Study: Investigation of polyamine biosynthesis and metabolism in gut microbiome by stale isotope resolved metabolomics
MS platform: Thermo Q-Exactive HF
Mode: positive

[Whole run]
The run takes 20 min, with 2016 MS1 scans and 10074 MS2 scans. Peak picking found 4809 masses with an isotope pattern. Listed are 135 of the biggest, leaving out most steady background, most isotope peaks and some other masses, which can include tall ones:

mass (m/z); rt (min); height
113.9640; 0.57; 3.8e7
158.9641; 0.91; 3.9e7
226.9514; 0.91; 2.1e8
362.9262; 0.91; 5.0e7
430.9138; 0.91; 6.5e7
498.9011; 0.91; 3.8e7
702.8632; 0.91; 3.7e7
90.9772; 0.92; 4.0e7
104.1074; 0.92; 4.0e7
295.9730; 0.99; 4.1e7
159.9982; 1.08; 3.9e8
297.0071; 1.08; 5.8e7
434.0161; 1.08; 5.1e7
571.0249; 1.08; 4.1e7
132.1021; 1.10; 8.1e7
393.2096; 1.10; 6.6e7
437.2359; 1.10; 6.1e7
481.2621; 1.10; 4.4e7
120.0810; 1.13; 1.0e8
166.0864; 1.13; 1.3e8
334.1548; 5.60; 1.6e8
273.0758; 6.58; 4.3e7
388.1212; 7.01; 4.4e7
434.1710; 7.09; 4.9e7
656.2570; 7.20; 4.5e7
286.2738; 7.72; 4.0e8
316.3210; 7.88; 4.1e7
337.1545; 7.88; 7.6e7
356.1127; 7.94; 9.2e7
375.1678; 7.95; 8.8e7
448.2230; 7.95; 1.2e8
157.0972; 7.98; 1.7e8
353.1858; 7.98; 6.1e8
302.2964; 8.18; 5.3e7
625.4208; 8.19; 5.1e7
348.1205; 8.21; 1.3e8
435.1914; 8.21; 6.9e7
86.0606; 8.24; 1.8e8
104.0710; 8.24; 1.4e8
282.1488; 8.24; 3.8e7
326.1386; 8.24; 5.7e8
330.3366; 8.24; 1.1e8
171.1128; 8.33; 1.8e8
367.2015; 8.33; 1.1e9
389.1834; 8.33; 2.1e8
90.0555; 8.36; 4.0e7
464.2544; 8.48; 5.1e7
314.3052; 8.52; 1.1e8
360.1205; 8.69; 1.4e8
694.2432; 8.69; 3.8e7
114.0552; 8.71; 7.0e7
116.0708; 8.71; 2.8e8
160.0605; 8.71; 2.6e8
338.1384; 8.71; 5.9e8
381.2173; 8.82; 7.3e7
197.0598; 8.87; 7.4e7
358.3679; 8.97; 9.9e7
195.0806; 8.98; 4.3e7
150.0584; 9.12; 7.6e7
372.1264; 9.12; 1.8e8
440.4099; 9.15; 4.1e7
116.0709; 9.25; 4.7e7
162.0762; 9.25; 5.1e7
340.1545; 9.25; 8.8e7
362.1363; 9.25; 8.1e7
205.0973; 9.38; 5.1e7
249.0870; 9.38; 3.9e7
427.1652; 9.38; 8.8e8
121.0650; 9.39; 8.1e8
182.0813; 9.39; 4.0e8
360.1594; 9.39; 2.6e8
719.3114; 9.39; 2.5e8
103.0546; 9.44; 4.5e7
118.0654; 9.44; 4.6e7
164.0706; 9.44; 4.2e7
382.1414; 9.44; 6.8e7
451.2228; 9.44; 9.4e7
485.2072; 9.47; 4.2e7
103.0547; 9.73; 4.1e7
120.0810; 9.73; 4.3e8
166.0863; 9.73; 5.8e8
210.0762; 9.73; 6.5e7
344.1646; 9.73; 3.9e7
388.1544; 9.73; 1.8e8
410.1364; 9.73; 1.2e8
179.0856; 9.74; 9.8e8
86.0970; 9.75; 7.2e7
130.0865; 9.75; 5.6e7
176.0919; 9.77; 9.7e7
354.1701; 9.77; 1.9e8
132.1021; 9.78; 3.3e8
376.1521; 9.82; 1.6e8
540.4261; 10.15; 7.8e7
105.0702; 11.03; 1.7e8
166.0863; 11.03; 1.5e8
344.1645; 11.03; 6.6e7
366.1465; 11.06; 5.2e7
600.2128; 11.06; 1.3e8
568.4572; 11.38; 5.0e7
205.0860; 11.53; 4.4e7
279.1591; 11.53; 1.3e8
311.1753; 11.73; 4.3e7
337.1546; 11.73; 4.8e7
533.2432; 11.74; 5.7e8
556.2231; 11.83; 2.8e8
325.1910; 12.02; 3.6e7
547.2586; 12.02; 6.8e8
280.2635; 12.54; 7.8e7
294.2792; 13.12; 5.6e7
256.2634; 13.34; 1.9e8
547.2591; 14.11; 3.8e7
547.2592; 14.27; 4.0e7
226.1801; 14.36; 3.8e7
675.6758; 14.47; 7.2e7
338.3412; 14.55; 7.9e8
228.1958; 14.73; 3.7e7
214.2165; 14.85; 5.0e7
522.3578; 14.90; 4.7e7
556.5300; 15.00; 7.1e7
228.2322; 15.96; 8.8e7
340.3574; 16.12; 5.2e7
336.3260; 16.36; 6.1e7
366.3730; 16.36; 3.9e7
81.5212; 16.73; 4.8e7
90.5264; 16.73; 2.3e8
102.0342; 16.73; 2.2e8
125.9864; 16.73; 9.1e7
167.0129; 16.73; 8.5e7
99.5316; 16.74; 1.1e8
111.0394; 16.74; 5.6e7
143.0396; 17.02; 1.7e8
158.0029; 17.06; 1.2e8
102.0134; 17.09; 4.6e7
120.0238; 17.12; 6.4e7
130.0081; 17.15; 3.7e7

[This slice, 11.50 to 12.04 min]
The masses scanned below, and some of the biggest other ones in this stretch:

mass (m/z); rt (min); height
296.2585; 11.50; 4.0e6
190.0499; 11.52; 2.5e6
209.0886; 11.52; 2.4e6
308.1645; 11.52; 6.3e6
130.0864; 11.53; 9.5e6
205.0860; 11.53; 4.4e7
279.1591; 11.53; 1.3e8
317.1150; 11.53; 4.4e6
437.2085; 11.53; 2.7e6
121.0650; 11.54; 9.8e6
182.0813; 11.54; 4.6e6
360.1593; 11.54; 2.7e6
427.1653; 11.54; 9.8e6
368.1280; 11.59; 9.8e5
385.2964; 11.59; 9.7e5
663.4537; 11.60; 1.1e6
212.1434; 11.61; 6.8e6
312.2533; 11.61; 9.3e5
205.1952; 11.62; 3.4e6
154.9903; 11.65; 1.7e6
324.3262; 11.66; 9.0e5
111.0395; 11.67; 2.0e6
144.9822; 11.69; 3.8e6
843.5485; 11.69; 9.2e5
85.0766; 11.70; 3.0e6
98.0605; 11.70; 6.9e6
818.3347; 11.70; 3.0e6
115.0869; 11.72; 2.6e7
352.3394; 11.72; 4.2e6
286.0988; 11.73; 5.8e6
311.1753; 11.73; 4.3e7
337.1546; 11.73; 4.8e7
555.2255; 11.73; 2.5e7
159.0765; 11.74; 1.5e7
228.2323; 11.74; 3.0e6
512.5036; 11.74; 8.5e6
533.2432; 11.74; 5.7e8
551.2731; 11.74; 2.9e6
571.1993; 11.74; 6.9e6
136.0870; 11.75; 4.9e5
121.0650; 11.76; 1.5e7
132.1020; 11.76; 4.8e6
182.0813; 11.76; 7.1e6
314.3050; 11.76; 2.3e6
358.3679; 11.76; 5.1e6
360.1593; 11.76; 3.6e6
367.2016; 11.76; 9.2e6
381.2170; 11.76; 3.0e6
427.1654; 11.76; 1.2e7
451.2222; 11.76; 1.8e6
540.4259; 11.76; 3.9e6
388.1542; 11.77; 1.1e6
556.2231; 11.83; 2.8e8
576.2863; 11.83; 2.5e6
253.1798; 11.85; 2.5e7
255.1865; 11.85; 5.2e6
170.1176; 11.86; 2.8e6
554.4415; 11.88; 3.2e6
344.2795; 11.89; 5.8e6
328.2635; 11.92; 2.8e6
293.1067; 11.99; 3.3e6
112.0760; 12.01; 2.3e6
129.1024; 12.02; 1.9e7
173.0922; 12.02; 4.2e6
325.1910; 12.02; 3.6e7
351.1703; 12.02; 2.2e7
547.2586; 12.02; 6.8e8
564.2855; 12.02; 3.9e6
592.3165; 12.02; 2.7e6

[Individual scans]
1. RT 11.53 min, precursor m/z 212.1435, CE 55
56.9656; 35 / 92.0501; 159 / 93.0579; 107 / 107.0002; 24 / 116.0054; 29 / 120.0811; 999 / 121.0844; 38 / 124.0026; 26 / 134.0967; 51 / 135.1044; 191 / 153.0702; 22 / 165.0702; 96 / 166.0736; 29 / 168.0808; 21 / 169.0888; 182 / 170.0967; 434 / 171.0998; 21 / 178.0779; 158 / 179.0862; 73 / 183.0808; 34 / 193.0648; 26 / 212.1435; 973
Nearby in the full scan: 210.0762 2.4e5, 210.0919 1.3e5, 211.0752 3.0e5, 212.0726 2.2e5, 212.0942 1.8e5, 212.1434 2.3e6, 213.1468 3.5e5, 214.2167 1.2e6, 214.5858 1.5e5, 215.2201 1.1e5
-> [M+H]+ of C15H17N; best candidate, uncertain: N-phenyl-4-propan-2-ylaniline, CC(C)c1ccc(Nc2ccccc2)cc1. Likely class: Benzene and substituted derivatives.
Candidates for C15H17N [M+H]+, with the chance of each:
- N-phenyl-4-propan-2-ylaniline, CC(C)c1ccc(Nc2ccccc2)cc1 0.66
- something else 0.34
Peaks:
- 92.0501: C6H6N+
- 93.0579: C6H7N+•
- 120.0811: C8H10N+
- 134.0967: C9H12N+
- 135.1044: C9H13N+•
- 169.0888: C12H11N+•
- 170.0967: C12H12N+
- 212.1435: precursor

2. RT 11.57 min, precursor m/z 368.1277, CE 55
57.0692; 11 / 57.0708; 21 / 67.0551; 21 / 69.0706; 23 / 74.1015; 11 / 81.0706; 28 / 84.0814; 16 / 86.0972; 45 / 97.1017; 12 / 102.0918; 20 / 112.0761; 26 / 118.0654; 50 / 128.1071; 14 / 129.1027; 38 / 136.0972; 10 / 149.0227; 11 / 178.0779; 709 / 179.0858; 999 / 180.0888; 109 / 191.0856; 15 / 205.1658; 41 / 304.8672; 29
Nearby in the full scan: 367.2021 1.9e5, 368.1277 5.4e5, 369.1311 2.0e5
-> Best ion formula, uncertain: C24H18NO3+.
Peaks:
- 118.0654: C8H8N+
- 178.0779: C14H10+•
- 179.0858: C14H11+

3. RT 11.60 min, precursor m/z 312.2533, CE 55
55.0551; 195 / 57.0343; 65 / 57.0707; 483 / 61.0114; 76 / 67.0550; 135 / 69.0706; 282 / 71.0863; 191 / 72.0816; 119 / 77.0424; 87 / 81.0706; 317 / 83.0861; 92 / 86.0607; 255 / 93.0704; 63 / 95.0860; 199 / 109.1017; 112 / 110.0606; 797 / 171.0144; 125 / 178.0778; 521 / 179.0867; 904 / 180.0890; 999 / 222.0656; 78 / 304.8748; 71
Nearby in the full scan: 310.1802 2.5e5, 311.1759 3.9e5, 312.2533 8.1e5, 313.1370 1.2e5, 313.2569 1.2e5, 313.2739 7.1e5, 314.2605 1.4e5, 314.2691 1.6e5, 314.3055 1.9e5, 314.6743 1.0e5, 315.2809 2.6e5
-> Best ion formula, uncertain: C18H34NO3+. The call may need more than this one scan.
Peaks:
- 55.0551: C4H7+
- 57.0343: C3H5O+
- 57.0707: C4H9+
- 67.0550: C5H7+
- 69.0706: C5H9+
- 71.0863: C5H11+
- 72.0816: C4H10N+
- 81.0706: C6H9+
- 83.0861: C6H11+
- 86.0607: C4H8NO+
- 93.0704: C7H9+
- 95.0860: C7H11+
- 109.1017: C8H13+
- 110.0606: C6H8NO+

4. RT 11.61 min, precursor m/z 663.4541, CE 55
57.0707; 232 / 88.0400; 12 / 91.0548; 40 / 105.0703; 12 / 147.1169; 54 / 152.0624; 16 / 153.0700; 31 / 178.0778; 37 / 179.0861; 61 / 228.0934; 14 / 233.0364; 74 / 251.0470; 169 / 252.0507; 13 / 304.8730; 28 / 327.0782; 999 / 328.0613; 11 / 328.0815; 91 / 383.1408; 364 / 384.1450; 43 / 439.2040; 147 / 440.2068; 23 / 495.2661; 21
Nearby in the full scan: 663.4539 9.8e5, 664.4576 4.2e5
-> Ion C42H64O4P+, likely [M+H]+ of C42H63O4P; structure open.

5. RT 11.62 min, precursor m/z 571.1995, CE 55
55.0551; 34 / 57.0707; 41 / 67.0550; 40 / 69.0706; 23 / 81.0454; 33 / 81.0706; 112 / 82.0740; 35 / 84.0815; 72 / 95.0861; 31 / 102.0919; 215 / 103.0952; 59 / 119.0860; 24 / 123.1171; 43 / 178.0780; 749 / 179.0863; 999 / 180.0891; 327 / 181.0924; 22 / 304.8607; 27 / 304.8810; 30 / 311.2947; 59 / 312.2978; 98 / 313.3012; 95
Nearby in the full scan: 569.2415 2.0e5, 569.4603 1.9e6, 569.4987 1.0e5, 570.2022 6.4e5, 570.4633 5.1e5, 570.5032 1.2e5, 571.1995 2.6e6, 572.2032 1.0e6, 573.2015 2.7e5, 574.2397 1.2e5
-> Ion C34H32KN2O4+, likely [M+K]+ of C34H32N2O4; structure open. This ion alone may not settle the call.
Peaks:
- 57.0707: C4H9+
- 81.0706: C6H9+
- 84.0815: C5H10N+
- 102.0919: C5H12NO+
- 123.1171: C9H15+
- 178.0780: C14H10+•
- 179.0863: C14H11+

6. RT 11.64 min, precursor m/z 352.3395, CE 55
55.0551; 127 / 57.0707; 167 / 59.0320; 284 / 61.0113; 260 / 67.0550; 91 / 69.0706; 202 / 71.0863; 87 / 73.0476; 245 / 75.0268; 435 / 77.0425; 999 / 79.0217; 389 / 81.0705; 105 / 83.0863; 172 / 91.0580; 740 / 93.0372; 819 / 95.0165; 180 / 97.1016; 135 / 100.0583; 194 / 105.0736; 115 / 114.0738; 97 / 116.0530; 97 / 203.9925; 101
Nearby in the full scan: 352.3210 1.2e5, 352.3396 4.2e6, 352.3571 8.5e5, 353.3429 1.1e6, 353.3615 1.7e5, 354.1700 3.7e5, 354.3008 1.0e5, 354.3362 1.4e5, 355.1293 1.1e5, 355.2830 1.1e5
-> Low-mass fragments fit 97.1016 C7H13+, 83.0863 C6H11+, 81.0705 C6H9+, 71.0863 C5H11+, 69.0706 C5H9+, 67.0550 C5H7+.

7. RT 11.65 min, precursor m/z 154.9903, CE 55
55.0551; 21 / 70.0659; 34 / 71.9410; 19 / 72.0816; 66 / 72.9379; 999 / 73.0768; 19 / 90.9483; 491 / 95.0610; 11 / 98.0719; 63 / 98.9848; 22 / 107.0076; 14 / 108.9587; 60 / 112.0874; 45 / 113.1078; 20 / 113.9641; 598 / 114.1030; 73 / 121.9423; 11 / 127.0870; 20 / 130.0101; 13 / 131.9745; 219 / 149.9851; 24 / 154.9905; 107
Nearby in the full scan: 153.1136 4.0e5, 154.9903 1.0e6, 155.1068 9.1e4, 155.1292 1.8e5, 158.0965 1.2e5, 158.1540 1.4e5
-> Reads as iron adduct ion (FeC4H7N2O+).

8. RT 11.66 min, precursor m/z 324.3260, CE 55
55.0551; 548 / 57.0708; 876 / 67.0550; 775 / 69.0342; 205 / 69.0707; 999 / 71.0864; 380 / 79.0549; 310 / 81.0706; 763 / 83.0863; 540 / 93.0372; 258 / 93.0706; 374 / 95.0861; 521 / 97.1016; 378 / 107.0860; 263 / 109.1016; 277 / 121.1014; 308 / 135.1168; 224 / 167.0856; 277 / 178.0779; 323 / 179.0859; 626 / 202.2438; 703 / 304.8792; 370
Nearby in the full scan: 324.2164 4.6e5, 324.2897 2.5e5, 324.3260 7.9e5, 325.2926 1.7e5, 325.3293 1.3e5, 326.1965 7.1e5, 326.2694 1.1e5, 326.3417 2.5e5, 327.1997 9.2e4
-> Tentatively the lipid FA 21:1 amide (C21H41NO, [M+H]+).
Peaks:
- 55.0551: C4H7+
- 57.0708: C4H9+
- 67.0550: C5H7+
- 69.0342: C4H5O+
- 69.0707: C5H9+
- 71.0864: C5H11+
- 79.0549: C6H7+
- 81.0706: C6H9+
- 83.0863: C6H11+
- 93.0706: C7H9+
- 95.0861: C7H11+
- 97.1016: C7H13+
- 107.0860: C8H11+
- 109.1016: C8H13+
- 121.1014: C9H13+
- 135.1168: C10H15+

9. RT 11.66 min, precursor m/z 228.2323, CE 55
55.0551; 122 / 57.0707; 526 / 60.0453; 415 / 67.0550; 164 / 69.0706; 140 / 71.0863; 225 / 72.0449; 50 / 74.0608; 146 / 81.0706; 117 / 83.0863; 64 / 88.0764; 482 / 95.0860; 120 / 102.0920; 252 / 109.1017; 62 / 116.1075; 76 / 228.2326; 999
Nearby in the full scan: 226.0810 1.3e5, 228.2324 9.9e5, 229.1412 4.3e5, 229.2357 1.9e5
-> Likely Tetradecanamide, CCCCCCCCCCCCCC(N)=O or a close isomer (C14H29NO, [M+H]+). Likely class: Fatty Acyls.
Peaks:
- 55.0551: C4H7+
- 57.0707: C4H9+
- 60.0453: C2H6NO+
- 67.0550: C5H7+
- 69.0706: C5H9+
- 71.0863: C5H11+
- 72.0449: C3H6NO+
- 74.0608: C3H8NO+
- 81.0706: C6H9+
- 83.0863: C6H11+
- 88.0764: C4H10NO+
- 95.0860: C7H11+
- 102.0920: C5H12NO+
- 109.1017: C8H13+
- 116.1075: C6H14NO+
- 228.2326: precursor

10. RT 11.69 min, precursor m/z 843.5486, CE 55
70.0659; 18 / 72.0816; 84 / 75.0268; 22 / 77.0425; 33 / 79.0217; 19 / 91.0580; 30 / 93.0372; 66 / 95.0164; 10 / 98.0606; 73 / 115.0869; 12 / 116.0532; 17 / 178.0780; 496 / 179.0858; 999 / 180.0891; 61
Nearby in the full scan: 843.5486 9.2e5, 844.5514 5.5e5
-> Low-mass fragments fit 98.0606 C5H8NO+, 72.0816 C4H10N+.

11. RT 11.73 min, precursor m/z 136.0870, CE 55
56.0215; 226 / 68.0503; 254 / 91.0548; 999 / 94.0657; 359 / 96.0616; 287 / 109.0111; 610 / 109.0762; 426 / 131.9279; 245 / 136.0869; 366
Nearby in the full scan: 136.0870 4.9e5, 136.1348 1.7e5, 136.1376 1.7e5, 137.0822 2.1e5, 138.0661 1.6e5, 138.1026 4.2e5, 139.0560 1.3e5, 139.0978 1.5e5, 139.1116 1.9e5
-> Composition C7H10N3+; not identified further.

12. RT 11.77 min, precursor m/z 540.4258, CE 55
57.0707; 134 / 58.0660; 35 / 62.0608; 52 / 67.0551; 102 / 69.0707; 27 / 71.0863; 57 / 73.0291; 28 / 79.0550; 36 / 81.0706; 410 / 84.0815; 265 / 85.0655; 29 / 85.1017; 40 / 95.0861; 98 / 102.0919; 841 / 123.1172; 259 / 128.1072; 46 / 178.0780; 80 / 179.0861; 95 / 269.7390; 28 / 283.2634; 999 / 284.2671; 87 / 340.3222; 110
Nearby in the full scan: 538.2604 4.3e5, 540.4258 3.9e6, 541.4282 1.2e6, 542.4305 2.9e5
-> Ion C31H58NO6+, likely [M+H]+ of C31H57NO6; structure open.
Candidates for C31H57NO6 [M+H]+, with the chance of each:
- CCCCCCCCCCCCCCCC(=O)OCCN1C(C)(C)CC(OC(=O)CCC(=O)O)CC1(C)C (in silico) 0.18
- something else 0.82
Peaks:
- 57.0707: C4H9+
- 62.0608: C2H8NO+
- 67.0551: C5H7+
- 71.0863: C5H11+
- 81.0706: C6H9+
- 84.0815: C5H10N+
- 95.0861: C7H11+
- 102.0919: C5H12NO+
- 123.1172: C9H15+
- 128.1072: C7H14NO+
- 179.0861: C14H11+
- 340.3222: C21H42NO2+

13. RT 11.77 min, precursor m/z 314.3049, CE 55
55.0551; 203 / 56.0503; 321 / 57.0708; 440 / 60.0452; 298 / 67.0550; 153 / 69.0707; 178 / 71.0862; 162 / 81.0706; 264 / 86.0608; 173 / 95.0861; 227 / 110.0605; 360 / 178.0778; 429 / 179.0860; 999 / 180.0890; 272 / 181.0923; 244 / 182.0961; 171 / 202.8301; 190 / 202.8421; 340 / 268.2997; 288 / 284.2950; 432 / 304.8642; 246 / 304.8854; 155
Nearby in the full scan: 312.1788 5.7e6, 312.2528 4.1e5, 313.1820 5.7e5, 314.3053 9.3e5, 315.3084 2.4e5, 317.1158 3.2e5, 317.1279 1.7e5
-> Ion C19H40NO2+, likely [M+H]+ of C19H39NO2; structure open.

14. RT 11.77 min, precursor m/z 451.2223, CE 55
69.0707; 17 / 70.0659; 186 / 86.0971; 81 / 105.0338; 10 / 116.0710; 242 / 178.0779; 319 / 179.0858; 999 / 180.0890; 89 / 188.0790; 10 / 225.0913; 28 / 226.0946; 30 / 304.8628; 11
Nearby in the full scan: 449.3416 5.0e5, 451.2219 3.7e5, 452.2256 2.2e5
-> Tentatively CC(C)CC(NC(=O)OCC1c2ccccc2-c2ccccc21)C(=O)N1CCCC1C(=O)O or a related isomer (C26H30N2O5, [M+H]+).
Candidates for C26H30N2O5 [M+H]+, with the chance of each:
- CC(C)CC(NC(=O)OCC1c2ccccc2-c2ccccc21)C(=O)N1CCCC1C(=O)O 0.08
- CCC(C)C(NC(=O)OCC1c2ccccc2-c2ccccc21)C(=O)N1CCCC1C(=O)O 0.04
- something else 0.88
Peaks:
- 70.0659: C4H8N+
- 86.0971: C5H12N+
- 116.0710: C5H10NO2+
- 178.0779: C14H10+•
- 179.0858: C14H11+

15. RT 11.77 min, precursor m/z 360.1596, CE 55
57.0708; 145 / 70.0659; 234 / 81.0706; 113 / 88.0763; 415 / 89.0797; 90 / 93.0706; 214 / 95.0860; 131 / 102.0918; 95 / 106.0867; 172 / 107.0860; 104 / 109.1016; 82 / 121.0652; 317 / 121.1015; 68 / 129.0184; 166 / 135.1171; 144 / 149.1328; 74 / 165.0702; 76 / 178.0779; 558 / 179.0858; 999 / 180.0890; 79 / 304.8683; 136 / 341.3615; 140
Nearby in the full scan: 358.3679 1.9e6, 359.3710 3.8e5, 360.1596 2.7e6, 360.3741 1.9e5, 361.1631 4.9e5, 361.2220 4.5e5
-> Best ion formula, uncertain: C23H22NO3+. The call may need more than this one scan.
Candidates for C23H21NO3 [M+H]+, with the chance of each:
- 9H-fluoren-9-ylmethyl N-[2-(4-hydroxyphenyl)ethyl]carbamate, O=C(NCCc1ccc(O)cc1)OCC1c2ccccc2-c2ccccc21 (in silico) 0.06
- O=C(NC(CO)c1ccccc1)OCC1c2ccccc2-c2ccccc21 0.03
- CC(NC(=O)OCC1c2ccccc2-c2ccccc21)c1ccc(O)cc1 0.03
- something else 0.88
Peaks:
- 57.0708: C4H9+
- 70.0659: C4H8N+
- 81.0706: C6H9+
- 88.0763: C4H10NO+
- 93.0706: C7H9+
- 95.0860: C7H11+
- 102.0918: C5H12NO+
- 106.0867: C4H12NO2+
- 107.0860: C8H11+
- 109.1016: C8H13+
- 121.0652: C8H9O+
- 121.1015: C9H13+
- 135.1171: C10H15+
- 165.0702: C13H9+
- 178.0779: C14H10+•
- 179.0858: C14H11+

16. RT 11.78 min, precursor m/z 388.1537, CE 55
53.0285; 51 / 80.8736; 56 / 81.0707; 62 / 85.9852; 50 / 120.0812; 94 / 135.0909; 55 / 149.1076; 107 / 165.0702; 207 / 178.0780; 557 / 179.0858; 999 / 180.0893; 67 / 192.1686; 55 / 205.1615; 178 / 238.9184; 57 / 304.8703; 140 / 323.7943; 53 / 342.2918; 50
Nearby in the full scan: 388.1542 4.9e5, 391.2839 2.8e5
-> Best ion formula, uncertain: C24H22NO4+. This scan alone may not settle the call.
Peaks:
- 81.0707: C6H9+
- 120.0812: C8H10N+
- 165.0702: C13H9+
- 178.0780: C14H10+•
- 179.0858: C14H11+

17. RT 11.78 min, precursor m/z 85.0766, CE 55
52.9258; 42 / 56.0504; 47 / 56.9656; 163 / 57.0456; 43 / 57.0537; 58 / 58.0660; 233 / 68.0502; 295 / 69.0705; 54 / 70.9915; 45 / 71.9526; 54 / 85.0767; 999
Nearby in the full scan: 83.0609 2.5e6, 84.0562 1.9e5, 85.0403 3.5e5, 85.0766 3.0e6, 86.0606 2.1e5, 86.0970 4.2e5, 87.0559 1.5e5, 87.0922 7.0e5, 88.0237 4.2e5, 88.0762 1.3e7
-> Best ion formula, uncertain: C4H9N2+.
Peaks:
- 56.0504: C3H6N+
- 57.0456: C2H5N2+
- 58.0660: C3H8N+
- 68.0502: C4H6N+
- 85.0767: precursor

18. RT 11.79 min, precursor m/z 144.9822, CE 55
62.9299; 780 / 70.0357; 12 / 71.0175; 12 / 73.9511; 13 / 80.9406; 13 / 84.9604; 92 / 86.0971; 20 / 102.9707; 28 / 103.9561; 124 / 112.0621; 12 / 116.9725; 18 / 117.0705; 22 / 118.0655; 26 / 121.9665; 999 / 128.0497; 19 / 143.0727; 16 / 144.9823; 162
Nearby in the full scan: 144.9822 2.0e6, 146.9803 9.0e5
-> Likely inorganic or metal-containing ion.

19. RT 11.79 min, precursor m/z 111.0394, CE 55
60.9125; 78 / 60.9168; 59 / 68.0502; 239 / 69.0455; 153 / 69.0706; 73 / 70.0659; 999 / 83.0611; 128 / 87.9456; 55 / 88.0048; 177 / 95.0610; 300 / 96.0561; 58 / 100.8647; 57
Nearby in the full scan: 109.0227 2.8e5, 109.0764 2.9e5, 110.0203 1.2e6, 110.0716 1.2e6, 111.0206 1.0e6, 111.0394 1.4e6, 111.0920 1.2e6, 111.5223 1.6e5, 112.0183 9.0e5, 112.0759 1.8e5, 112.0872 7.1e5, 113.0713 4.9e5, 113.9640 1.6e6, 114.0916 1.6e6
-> Unassigned. The spectrum may be mixed.

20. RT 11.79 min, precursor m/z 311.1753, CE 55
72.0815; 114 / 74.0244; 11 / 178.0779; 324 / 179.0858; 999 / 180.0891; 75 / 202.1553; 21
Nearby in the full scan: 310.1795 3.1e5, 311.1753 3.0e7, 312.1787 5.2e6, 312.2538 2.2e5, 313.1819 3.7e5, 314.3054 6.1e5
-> Tentatively NCCCCNC(=O)OCC1c2ccccc2-c2ccccc21 or a related isomer (C19H22N2O2, [M+H]+). Likely class: Fluorenes.
Candidates for C19H22N2O2 [M+H]+, with the chance of each:
- NCCCCNC(=O)OCC1c2ccccc2-c2ccccc21 0.46
- something else 0.54
Peaks:
- 72.0815: C4H10N+
- 178.0779: C14H10+•
- 179.0858: C14H11+

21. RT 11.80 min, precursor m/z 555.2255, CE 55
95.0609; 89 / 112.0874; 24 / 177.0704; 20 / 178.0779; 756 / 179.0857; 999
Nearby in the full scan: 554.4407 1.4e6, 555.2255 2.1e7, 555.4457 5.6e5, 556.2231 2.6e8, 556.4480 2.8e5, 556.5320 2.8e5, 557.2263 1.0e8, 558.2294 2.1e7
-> Comes out with scan 5, and the two masses fit one molecule, C34H32N2O4, as [M+K]+ there and [M+Na]+ here. That would make the ion C34H32N2NaO4+.
Peaks:
- 95.0609: C5H7N2+
- 178.0779: C14H10+•
- 179.0857: C14H11+

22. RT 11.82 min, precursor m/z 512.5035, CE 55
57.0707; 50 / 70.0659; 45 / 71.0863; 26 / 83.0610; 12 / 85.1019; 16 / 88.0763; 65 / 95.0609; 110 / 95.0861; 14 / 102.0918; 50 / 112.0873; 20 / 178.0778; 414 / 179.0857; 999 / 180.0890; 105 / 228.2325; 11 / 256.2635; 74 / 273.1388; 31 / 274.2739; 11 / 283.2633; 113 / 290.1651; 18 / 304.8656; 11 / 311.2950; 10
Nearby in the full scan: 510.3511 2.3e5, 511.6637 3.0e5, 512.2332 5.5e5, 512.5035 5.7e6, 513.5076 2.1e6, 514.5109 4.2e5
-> Ion C32H66NO3+, likely [M+NH4]+ of C32H62O3; structure open.

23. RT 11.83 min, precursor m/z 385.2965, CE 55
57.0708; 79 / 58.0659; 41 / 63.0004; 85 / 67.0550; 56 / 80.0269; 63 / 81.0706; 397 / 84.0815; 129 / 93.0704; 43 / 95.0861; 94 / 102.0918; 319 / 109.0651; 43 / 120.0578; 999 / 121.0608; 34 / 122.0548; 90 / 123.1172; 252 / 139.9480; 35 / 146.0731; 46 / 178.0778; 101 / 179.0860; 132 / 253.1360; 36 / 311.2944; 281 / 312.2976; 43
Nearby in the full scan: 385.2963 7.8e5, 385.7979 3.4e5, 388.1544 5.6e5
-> Formula candidates: C23H37N4O+ 0.24. Low-mass fragments fit 123.1172 C9H15+, 102.0918 C5H12NO+, 95.0861 C7H11+, 84.0815 C5H10N+, 81.0706 C6H9+, 67.0550 C5H7+.

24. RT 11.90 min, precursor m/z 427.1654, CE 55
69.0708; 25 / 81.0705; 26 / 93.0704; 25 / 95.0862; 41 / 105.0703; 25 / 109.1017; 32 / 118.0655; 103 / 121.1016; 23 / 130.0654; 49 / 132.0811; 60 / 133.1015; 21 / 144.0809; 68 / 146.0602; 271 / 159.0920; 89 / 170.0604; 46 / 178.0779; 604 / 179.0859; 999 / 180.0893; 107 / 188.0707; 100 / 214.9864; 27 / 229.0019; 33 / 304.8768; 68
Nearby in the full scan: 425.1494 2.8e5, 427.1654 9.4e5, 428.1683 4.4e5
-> Likely O=C(NC(Cc1c[nH]c2ccccc12)C(=O)O)OCC1c2ccccc2-c2ccccc21 (C26H22N2O4, [M+H]+). Likely class: Fluorenes.
Candidates for C26H22N2O4 [M+H]+, with the chance of each:
- O=C(NC(Cc1c[nH]c2ccccc12)C(=O)O)OCC1c2ccccc2-c2ccccc21 0.89
- something else 0.11
Peaks:
- 95.0862: C7H11+
- 118.0655: C8H8N+ (piece *c1c[nH]c2ccccc12)
- 130.0654: C9H8N+ indolylmethyl (quinolinium)
- 132.0811: C9H10N+ (piece *Cc1c[nH]c2ccccc12)
- 144.0809: C10H10N+
- 146.0602: C9H8NO+
- 159.0920: C10H11N2+ tryptophan immonium
- 170.0604: C11H8NO+
- 178.0779: C14H10+•
- 179.0859: C14H11+ (piece *CC1c2ccccc2-c2ccccc21)
- 188.0707: C11H10NO2+ (piece *C(Cc1c[nH]c2ccccc12)C(=O)O)

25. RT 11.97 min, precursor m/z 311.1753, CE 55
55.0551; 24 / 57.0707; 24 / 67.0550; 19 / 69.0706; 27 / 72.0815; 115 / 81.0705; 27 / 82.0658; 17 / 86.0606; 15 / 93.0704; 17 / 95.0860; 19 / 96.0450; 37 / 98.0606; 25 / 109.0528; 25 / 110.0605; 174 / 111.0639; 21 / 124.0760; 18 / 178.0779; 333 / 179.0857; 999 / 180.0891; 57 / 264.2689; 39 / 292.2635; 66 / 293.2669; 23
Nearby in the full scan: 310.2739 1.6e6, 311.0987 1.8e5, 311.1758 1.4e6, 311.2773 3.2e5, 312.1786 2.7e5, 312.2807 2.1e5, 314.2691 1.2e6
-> Tentatively NCCCCNC(=O)OCC1c2ccccc2-c2ccccc21 or a related isomer (C19H22N2O2, [M+H]+).
Candidates for C19H22N2O2 [M+H]+, with the chance of each:
- NCCCCNC(=O)OCC1c2ccccc2-c2ccccc21 0.44
- something else 0.56
Peaks:
- 72.0815: C4H10N+
- 110.0605: C6H8NO+
- 178.0779: C14H10+•
- 179.0857: C14H11+

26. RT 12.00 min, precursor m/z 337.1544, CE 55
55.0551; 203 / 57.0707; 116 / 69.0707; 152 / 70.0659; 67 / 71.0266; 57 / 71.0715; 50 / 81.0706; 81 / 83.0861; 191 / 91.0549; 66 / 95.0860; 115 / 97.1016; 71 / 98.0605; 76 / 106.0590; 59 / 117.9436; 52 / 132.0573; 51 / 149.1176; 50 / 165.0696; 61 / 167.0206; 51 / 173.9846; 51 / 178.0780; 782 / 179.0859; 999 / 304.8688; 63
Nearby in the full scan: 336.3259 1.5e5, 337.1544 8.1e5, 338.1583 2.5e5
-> Best ion formula, uncertain: C20H21N2O3+.
Peaks:
- 55.0551: C4H7+
- 57.0707: C4H9+
- 69.0707: C5H9+
- 70.0659: C4H8N+
- 81.0706: C6H9+
- 83.0861: C6H11+
- 91.0549: C7H7+
- 95.0860: C7H11+
- 97.1016: C7H13+
- 98.0605: C5H8NO+
- 178.0780: C14H10+•
- 179.0859: C14H11+

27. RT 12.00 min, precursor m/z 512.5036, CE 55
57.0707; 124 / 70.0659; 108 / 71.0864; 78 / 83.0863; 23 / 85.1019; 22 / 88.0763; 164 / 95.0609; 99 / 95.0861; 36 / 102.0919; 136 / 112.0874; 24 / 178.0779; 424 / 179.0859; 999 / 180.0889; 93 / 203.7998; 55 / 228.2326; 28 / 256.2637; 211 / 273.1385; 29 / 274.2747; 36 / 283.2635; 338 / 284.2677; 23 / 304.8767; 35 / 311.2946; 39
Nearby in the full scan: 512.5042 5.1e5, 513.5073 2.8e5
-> Ion C32H66NO3+, likely [M+NH4]+ of C32H62O3; structure open.

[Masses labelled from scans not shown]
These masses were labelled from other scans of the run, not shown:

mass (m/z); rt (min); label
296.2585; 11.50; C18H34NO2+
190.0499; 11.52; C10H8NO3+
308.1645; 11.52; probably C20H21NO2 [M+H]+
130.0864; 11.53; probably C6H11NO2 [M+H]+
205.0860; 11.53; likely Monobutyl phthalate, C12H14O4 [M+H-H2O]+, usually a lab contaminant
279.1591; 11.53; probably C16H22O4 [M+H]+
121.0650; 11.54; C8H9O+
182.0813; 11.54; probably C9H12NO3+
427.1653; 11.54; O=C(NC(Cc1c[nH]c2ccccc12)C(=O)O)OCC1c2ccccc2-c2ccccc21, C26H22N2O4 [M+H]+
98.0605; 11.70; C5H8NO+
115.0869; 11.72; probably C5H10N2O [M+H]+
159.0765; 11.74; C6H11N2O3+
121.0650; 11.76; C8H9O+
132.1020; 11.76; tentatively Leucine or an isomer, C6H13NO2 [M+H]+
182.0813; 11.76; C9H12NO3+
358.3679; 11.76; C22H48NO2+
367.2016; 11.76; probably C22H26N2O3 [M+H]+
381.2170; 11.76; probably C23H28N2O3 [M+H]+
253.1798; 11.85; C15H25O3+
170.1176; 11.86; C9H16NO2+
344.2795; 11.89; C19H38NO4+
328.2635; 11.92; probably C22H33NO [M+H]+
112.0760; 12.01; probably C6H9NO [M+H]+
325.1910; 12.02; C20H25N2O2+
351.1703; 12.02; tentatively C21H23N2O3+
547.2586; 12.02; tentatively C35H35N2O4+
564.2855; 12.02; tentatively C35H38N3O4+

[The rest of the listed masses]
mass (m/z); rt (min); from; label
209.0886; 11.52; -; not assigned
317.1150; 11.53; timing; probably [M+K]+ of the molecule that gives 279.1591 (C16H22O4)
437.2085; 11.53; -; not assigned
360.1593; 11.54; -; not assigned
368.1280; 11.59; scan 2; tentatively C24H18NO3+
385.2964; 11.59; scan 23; not assigned
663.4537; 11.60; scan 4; probably C42H63O4P [M+H]+
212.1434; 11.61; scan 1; tentatively N-phenyl-4-propan-2-ylaniline, C15H17N [M+H]+, usually a lab contaminant
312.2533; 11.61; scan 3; tentatively C18H34NO3+
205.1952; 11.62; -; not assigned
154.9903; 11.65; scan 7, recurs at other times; probably an iron adduct ion (perhaps background, or a peak's tail)
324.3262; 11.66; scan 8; tentatively FA 21:1 amide, C21H41NO [M+H]+, usually a lab contaminant
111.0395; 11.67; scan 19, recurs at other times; not assigned (perhaps background, or a peak's tail)
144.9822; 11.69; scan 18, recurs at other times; probably an inorganic or metal-containing ion (perhaps background, or a peak's tail)
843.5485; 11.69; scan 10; not assigned
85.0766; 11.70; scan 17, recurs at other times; tentatively C4H9N2+ (perhaps background, or a peak's tail)
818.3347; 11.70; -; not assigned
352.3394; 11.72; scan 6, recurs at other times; not assigned (perhaps background, or a peak's tail)
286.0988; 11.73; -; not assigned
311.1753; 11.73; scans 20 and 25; tentatively NCCCCNC(=O)OCC1c2ccccc2-c2ccccc21 or an isomer, C19H22N2O2 [M+H]+
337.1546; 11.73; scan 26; tentatively C20H21N2O3+
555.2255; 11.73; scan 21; probably C34H32N2O4 [M+Na]+
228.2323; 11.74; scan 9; likely Tetradecanamide or an isomer, C14H29NO [M+H]+, usually a lab contaminant
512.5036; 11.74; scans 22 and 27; probably C32H62O3 [M+NH4]+
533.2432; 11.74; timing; probably [M+H]+ of the molecule that gives 555.2255 (C34H32N2O4)
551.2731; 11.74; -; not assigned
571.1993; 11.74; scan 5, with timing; probably [M+K]+ of the molecule that gives 555.2255 (C34H32N2O4)
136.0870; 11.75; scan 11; probably C7H10N3+
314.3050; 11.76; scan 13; probably C19H39NO2 [M+H]+
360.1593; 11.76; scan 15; tentatively C23H22NO3+
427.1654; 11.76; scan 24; likely O=C(NC(Cc1c[nH]c2ccccc12)C(=O)O)OCC1c2ccccc2-c2ccccc21, C26H22N2O4 [M+H]+
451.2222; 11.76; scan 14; tentatively CC(C)CC(NC(=O)OCC1c2ccccc2-c2ccccc21)C(=O)N1CCCC1C(=O)O or an isomer, C26H30N2O5 [M+H]+
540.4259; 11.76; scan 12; probably C31H57NO6 [M+H]+
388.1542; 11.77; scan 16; tentatively C24H22NO4+
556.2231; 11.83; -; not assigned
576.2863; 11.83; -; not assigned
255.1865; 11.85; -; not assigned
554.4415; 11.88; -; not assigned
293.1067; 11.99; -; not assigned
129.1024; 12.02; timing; probably [M+NH4]+ of the molecule that gives 112.0760 (C6H9NO)
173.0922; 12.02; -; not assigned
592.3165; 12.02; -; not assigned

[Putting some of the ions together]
- At 11.53 min, 2 masses probably come from one molecule, C16H22O4: 279.1591 [M+H]+ and 317.1150 [M+K]+.
- At 11.73 min, 3 masses probably come from one molecule, C34H32N2O4: 555.2255 [M+Na]+, 533.2432 [M+H]+ and 571.1993 [M+K]+.
- At 12.01 min, 2 masses probably come from one molecule, C6H9NO: 112.0760 [M+H]+ and 129.1024 [M+NH4]+.